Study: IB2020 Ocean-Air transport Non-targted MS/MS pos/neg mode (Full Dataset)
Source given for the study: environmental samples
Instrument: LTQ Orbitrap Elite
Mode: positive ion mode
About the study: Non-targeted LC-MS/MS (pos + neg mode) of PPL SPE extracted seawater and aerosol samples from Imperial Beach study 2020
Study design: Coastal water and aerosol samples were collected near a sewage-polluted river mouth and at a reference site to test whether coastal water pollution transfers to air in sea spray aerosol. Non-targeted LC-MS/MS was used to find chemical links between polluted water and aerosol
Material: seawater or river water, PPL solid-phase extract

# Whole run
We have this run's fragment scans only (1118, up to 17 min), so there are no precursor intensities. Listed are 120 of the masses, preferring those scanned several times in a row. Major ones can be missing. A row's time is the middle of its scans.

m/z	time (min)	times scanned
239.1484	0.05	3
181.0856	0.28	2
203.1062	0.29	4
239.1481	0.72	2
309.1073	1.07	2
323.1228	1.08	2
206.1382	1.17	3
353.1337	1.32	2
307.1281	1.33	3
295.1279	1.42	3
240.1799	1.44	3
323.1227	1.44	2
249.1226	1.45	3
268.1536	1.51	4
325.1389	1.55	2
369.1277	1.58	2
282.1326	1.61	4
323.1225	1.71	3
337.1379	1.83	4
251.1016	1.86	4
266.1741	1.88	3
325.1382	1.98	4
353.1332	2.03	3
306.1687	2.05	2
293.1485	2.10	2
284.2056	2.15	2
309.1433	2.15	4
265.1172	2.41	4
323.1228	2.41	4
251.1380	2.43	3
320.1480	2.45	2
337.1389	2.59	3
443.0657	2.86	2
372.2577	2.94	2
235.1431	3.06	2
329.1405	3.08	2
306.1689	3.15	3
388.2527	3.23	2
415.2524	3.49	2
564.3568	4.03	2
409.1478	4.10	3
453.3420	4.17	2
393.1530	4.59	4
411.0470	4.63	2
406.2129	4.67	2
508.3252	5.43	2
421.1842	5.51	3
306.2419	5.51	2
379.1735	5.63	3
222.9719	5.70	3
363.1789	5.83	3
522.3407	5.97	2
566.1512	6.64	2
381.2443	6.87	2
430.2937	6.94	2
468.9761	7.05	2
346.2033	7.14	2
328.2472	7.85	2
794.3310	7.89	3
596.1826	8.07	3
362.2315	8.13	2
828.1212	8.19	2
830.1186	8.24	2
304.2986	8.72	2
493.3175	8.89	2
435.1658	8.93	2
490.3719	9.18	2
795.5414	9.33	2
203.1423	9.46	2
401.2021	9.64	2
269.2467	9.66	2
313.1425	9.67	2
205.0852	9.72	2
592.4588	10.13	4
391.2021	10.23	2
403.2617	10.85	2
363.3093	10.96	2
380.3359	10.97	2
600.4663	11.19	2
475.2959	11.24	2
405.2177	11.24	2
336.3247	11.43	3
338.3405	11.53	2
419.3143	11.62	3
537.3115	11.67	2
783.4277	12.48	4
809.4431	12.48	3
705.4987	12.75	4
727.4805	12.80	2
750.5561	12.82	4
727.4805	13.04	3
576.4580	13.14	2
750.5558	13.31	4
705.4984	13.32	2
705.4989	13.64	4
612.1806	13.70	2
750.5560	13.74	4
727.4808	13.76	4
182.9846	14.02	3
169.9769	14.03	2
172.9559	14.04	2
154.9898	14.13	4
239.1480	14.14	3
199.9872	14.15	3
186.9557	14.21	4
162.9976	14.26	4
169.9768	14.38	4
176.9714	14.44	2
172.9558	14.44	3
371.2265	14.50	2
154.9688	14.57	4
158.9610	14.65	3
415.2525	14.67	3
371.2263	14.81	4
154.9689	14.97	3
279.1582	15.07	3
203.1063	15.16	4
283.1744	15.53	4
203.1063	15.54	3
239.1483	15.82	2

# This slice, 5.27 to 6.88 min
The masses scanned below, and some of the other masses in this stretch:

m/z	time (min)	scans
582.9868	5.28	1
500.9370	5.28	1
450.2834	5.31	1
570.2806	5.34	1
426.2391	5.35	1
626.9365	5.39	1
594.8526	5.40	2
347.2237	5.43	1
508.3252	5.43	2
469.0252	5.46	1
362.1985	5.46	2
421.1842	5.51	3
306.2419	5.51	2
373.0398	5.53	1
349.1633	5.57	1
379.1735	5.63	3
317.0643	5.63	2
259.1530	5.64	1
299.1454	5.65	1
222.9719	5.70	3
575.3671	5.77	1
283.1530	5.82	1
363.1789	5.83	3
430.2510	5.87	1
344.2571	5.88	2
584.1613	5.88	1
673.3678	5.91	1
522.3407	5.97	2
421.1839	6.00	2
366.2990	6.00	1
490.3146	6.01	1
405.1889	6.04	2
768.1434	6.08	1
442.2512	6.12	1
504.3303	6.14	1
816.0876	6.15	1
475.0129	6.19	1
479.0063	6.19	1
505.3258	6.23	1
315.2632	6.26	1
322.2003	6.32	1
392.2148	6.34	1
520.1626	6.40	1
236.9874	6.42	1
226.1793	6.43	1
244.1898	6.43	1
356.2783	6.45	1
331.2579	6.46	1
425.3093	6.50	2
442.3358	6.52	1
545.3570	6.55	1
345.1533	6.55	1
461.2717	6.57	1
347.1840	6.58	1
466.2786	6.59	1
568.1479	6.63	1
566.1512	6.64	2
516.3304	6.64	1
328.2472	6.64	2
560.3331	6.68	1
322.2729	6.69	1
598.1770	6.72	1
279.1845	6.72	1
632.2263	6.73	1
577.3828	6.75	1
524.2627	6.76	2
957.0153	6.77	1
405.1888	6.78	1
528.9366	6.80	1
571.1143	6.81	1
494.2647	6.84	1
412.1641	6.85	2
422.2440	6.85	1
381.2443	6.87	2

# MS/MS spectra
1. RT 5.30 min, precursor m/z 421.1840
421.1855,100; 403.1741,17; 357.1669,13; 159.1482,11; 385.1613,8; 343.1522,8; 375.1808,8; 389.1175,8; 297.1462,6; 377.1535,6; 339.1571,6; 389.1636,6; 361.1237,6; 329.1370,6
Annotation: Precursor loses 2 H2O to 385.1613, CH2O2 + H2O to 357.1669. Low-mass fragments fit 159.1482 C8H19N2O+. No formula scored well. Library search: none.

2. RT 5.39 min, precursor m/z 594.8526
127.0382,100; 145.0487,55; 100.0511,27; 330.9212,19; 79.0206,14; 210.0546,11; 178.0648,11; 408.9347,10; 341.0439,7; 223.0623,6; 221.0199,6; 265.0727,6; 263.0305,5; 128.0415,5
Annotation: Low-mass fragments fit 145.0487 C6H9O4+, 127.0382 C6H7O3+. No formula scored well. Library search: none.

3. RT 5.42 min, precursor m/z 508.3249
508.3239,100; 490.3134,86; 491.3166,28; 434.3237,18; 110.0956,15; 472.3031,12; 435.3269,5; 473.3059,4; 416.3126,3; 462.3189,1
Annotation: C28H46NO7+; most likely C28H45NO7 as [M+H]+. No structure assigned. (p = 0.82).
Assigned peaks: 508.3239 precursor | 490.3134 C28H44NO6+ (loss of H2O) | 472.3031 C28H42NO5+ (loss of 2 H2O) | 434.3237 C26H44NO4+ (loss of C2H2O3) | 110.0956 C7H12N+

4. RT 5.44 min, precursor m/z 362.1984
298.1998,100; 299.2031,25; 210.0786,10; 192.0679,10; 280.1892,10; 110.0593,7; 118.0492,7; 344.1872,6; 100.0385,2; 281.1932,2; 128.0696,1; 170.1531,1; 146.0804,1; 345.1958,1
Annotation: Tentative composition C17H32NO5S+. A better scan would help confirm this. (p = 0.79).
Assigned peaks: 344.1872 C17H30NO4S+ (loss of H2O) | 298.1998 C16H28NO4+ (loss of CH4OS) | 280.1892 C16H26NO3+ | 210.0786 C7H16NO4S+ | 192.0679 C7H14NO3S+ | 118.0492 C4H8NO3+ | 110.0593 C6H8NO+

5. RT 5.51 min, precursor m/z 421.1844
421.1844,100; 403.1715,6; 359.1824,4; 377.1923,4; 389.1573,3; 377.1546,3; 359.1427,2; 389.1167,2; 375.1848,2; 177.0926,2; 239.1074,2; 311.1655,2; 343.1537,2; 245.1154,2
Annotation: Tentative composition C22H29O8+.

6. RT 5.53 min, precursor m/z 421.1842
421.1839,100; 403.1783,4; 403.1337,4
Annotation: Composition C22H29O8+; not identified further. A better scan would help confirm this.

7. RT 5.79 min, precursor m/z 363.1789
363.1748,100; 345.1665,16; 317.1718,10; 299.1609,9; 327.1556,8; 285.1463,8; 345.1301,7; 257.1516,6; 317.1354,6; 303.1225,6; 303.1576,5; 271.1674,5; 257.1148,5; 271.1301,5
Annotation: Precursor loses H2O to 345.1665, 2 H2O to 327.1556, CH2O2 to 317.1718, CH2O2 + H2O to 299.1609. No formula scored well. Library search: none.

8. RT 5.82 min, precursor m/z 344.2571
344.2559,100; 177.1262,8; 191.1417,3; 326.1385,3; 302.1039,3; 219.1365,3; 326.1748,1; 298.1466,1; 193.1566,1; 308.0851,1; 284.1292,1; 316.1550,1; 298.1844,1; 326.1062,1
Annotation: Composition C22H34NO2+; not identified further. (p = 0.98).
Assigned peaks: 344.2559 precursor | 219.1365 C14H19O2+ | 193.1566 C13H21O+ | 191.1417 C13H19O+ | 177.1262 C12H17O+

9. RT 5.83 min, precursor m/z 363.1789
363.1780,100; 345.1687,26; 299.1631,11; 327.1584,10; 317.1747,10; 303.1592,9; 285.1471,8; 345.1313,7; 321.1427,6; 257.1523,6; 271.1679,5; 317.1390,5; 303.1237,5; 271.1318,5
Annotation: C20H27O6+; most likely C20H26O6 as [M+H]+. No structure assigned.

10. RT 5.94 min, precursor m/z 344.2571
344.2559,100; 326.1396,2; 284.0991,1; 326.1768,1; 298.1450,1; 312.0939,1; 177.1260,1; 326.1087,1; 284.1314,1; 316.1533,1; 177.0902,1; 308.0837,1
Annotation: Composition C22H34NO2+; not identified further. A better scan would help confirm this.

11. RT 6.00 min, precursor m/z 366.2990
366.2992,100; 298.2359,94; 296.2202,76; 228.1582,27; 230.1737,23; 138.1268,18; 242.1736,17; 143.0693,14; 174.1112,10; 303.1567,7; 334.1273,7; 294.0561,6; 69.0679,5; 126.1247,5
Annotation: Composition C22H40NO3+; not identified further. (p = 0.95).
Assigned peaks: 366.2992 precursor | 298.2359 C17H32NO3+ (loss of C5H8) | 296.2202 C17H30NO3+ (loss of C5H10) | 242.1736 C13H24NO3+ | 230.1737 C12H24NO3+ | 228.1582 C12H22NO3+ | 174.1112 C8H16NO3+ | 143.0693 C7H11O3+ | 138.1268 C9H16N+

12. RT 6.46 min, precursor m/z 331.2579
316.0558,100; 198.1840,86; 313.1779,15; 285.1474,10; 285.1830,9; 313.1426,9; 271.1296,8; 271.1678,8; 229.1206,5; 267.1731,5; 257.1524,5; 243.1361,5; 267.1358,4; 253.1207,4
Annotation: Composition C17H35N2O4+; not identified further. A better scan would help confirm this.

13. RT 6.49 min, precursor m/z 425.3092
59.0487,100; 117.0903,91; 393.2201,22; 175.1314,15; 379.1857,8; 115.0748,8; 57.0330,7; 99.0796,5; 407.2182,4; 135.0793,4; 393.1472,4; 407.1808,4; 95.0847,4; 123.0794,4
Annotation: Tentative: PPG (7) (C21H44O8, [M+H]+), CC(O)COC(C)COC(C)COC(C)COC(C)COC(C)COC(C)CO, or a close isomer.
Assigned peaks: 175.1314 C9H19O3+ | 123.0794 C8H11O+ | 117.0903 C6H13O2+ | 115.0748 C6H11O2+ | 99.0796 C6H11O+ | 59.0487 C3H7O+ | 57.0330 C3H5O+

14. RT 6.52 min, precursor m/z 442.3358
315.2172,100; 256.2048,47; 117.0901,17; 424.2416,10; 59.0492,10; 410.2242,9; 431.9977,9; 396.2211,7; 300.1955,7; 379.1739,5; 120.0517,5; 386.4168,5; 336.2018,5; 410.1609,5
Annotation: Comes out with scan 13, and the two masses fit one molecule, C21H44O8, as [M+H]+ there and [M+NH4]+ here. That would make the ion C21H48NO8+.

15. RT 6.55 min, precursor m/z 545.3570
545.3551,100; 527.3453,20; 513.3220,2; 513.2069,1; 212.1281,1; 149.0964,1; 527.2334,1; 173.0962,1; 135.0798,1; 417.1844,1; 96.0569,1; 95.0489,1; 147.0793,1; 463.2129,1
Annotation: Tentative composition C31H49N2O6+. A better scan would help confirm this. (p = 0.82).
Assigned peaks: 545.3551 precursor | 527.3453 C31H47N2O5+ (loss of H2O) | 135.0798 C9H11O+ | 95.0489 C6H7O+

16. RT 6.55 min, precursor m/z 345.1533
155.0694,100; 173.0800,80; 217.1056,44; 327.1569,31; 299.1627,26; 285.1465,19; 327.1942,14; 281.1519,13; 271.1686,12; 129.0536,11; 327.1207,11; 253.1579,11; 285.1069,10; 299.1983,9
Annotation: Composition C16H25O8+; not identified further. A better scan would help confirm this. (p = 0.91).
Assigned peaks: 217.1056 C10H17O5+ | 173.0800 C8H13O4+ | 155.0694 C8H11O3+ | 129.0536 C6H9O3+

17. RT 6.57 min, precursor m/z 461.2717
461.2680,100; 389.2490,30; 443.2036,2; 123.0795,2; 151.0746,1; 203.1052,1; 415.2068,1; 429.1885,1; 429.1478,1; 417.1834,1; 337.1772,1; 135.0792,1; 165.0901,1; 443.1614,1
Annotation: C21H42NaO9+; most likely C21H42O9 as [M+Na]+. No structure assigned. A better scan would help confirm this. (p = 0.91).
Possible structures for C21H42O9 [M+Na]+ (probability): CCCCCCOCCOCCOCCOCCOCCOCCOCCC(=O)O 0.42 | CC(O)COC(C)COC(C)COC(C)COC(C)COC(C)COCCC(=O)O 0.06 | none of these 0.52
Assigned peaks: 461.2680 precursor | 389.2490 C18H38NaO7+ (loss of C3H4O2) | 203.1052 C13H15O2+ | 165.0901 C10H13O2+ | 151.0746 C9H11O2+ | 135.0792 C9H11O+ | 123.0795 C8H11O+

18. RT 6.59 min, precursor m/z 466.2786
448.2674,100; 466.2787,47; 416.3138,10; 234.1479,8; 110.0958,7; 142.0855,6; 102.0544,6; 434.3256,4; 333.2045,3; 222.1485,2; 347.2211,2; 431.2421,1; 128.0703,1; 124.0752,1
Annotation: Tentative composition C25H40NO7+. (p = 0.70).
Assigned peaks: 466.2787 precursor | 448.2674 C25H38NO6+ (loss of H2O) | 234.1479 C14H20NO2+ | 142.0855 C7H12NO2+ | 110.0958 C7H12N+ | 102.0544 C4H8NO2+

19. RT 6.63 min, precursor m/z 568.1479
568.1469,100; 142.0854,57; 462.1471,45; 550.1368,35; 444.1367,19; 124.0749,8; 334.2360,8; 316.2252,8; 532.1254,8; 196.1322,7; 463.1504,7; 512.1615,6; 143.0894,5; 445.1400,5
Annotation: Precursor loses 2 H2O to 532.1254. Low-mass fragments fit 142.0854 C7H12NO2+, 124.0749 C7H10NO+. No formula scored well. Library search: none.

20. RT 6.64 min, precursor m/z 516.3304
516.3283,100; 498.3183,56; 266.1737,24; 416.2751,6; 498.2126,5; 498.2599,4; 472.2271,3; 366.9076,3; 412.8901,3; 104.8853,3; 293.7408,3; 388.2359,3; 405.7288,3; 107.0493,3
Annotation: C30H46NO6+; most likely C30H45NO6 as [M+H]+. No structure assigned. A better scan would help confirm this. (p = 0.84).
Assigned peaks: 516.3283 precursor | 498.3183 C30H44NO5+ (loss of H2O) | 266.1737 C15H24NO3+ | 107.0493 C7H7O+

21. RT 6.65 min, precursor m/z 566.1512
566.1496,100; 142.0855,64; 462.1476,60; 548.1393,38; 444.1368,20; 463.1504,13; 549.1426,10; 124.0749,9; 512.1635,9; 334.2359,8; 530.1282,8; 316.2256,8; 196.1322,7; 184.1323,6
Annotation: Precursor loses H2O to 548.1393, 2 H2O to 530.1282. Low-mass fragments fit 142.0855 C7H12NO2+, 124.0749 C7H10NO+. No formula scored well. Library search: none.

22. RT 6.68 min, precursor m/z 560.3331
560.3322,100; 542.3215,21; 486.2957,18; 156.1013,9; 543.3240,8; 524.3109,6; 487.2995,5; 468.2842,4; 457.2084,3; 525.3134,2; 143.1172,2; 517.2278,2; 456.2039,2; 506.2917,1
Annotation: Precursor loses H2O to 542.3215, 2 H2O to 524.3109. Low-mass fragments fit 143.1172 C7H15N2O+. No formula scored well. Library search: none.

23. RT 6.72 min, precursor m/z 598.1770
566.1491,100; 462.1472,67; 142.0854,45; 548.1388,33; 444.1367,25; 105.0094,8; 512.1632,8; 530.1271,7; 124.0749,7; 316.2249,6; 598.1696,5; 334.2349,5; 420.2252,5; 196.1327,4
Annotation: Precursor loses CH4O to 566.1491. Low-mass fragments fit 142.0854 C7H12NO2+, 124.0749 C7H10NO+. No formula scored well. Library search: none.

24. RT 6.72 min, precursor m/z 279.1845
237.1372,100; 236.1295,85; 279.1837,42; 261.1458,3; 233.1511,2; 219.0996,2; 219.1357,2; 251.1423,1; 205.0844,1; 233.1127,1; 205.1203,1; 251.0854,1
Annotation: C19H23N2+; most likely C19H22N2 as [M+H]+. No structure assigned. (p = 0.89).
Possible structures for C19H22N2 [M+H]+ (probability): CCN(c1ccc(-c2cc3ccccc3[nH]2)cc1)C(C)C (in silico) 0.10 | none of these 0.90
Assigned peaks: 279.1837 precursor | 237.1372 C16H17N2+ (loss of C3H6) | 236.1295 C16H16N2+•

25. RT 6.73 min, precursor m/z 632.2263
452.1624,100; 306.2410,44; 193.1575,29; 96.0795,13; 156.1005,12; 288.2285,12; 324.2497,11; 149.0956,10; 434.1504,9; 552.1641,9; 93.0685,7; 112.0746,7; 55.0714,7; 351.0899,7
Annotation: Precursor loses C6H12O6 to 452.1624. Low-mass fragments fit 156.1005 C8H14NO2+, 112.0746 C6H10NO+. No formula scored well. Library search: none.

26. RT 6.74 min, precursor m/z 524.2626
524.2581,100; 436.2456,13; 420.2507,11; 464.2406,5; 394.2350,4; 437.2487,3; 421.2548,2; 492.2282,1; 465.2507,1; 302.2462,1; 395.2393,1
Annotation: Tentative composition C30H38NO7+. (p = 0.69).
Assigned peaks: 524.2581 precursor | 464.2406 C28H34NO5+ (loss of C2H4O2) | 436.2456 C27H34NO4+ (loss of C3H4O3) | 420.2507 C27H34NO3+ | 394.2350 C25H32NO3+ | 302.2462 C20H32NO+

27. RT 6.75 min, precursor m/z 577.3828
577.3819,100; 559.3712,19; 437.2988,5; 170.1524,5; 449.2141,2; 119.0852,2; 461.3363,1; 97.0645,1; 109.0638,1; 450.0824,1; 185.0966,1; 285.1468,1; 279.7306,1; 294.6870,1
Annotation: Tentative composition C32H53N2O7+. (p = 0.66).
Assigned peaks: 577.3819 precursor | 559.3712 C32H51N2O6+ (loss of H2O) | 437.2988 C24H41N2O5+ | 285.1468 C18H21O3+ | 170.1524 C10H20NO+ | 119.0852 C9H11+ | 109.0638 C7H9O+ | 97.0645 C6H9O+

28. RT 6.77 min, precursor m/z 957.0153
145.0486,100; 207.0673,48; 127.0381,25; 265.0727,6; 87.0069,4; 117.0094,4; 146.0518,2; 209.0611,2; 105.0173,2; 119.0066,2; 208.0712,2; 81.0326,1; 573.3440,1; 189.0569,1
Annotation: Low-mass fragments fit 145.0486 C6H9O4+, 127.0381 C6H7O3+. No formula scored well. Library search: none.

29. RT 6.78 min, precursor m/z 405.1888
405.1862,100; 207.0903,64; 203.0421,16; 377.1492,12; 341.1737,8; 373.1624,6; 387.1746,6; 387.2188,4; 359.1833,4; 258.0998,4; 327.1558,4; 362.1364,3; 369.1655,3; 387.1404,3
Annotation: Composition C22H29O7+; not identified further. A better scan would help confirm this.

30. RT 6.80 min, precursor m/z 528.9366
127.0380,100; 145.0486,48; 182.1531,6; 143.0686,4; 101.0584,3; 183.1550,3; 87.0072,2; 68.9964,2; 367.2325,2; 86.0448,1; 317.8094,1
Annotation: Low-mass fragments fit 145.0486 C6H9O4+, 127.0380 C6H7O3+. No formula scored well. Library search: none.

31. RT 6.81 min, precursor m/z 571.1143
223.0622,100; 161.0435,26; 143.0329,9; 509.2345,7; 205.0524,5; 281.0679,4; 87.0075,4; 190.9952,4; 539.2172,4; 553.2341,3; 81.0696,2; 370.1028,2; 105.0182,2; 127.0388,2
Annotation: Reads as siloxane background ion. (p = 0.95)

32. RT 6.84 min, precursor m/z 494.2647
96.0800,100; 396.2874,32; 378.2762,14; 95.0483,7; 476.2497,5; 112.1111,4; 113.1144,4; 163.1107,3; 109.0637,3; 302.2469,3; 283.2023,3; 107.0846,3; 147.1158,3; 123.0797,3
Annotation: Precursor loses H3PO4 to 396.2874. Low-mass fragments fit 96.0800 C6H10N+, 95.0483 C6H7O+. No formula scored well. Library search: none.

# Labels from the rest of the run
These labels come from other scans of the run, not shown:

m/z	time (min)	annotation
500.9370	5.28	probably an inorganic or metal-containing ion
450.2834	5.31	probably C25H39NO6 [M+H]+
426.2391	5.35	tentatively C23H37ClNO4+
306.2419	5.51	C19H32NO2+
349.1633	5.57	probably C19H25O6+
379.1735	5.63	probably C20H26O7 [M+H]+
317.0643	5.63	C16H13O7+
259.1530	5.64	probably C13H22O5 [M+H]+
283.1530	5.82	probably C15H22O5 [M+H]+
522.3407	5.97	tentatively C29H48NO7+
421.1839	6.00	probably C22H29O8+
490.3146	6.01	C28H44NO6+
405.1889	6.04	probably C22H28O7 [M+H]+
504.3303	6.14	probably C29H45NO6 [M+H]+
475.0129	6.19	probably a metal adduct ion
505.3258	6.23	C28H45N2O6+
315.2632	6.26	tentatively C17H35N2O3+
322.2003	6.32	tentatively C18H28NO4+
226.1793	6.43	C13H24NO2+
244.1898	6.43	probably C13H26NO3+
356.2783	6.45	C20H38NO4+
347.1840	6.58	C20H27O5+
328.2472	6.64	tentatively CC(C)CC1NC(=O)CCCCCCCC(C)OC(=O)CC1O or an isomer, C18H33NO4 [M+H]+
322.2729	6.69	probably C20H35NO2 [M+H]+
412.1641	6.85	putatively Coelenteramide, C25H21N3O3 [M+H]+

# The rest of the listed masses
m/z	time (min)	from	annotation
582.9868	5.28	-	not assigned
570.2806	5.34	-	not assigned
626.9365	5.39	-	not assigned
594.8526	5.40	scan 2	not assigned
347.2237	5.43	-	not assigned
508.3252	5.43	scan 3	probably C28H45NO7 [M+H]+
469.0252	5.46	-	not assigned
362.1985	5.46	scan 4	tentatively C17H32NO5S+
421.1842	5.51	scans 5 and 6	tentatively C22H29O8+
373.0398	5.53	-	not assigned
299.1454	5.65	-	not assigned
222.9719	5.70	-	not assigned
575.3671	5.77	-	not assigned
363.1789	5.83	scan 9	probably C20H26O6 [M+H]+
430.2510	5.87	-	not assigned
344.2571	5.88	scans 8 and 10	C22H34NO2+
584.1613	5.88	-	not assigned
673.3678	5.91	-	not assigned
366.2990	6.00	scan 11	C22H40NO3+
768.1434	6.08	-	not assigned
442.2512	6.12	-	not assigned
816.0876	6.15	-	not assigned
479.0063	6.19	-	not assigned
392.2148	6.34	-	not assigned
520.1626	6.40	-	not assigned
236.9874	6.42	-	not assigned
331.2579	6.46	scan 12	probably C17H35N2O4+
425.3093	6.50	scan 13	tentatively PPG (7) or an isomer, C21H44O8 [M+H]+, usually a lab contaminant
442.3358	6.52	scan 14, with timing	probably [M+NH4]+ of the molecule that gives 425.3093 (tentatively PPG (7) or an isomer), usually a lab contaminant
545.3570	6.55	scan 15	tentatively C31H49N2O6+
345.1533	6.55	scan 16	probably C16H25O8+
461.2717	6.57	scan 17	probably C21H42O9 [M+Na]+
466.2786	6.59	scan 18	tentatively C25H40NO7+
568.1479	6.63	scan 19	not assigned
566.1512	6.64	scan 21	not assigned
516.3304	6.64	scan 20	probably C30H45NO6 [M+H]+
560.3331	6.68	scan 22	not assigned
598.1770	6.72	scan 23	not assigned
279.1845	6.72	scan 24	probably C19H22N2 [M+H]+
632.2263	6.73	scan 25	not assigned
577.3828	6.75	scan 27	tentatively C32H53N2O7+
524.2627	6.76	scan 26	tentatively C30H38NO7+
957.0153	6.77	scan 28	not assigned
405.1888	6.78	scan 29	probably C22H29O7+
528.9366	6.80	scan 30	not assigned
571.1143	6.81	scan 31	probably a siloxane background ion
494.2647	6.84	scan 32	not assigned
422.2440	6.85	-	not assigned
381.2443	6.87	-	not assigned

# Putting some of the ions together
- At 6.50 min, 2 masses probably come from one molecule, tentatively PPG (7) or an isomer (C21H44O8), usually a lab contaminant: 425.3093 [M+H]+ and 442.3358 [M+NH4]+.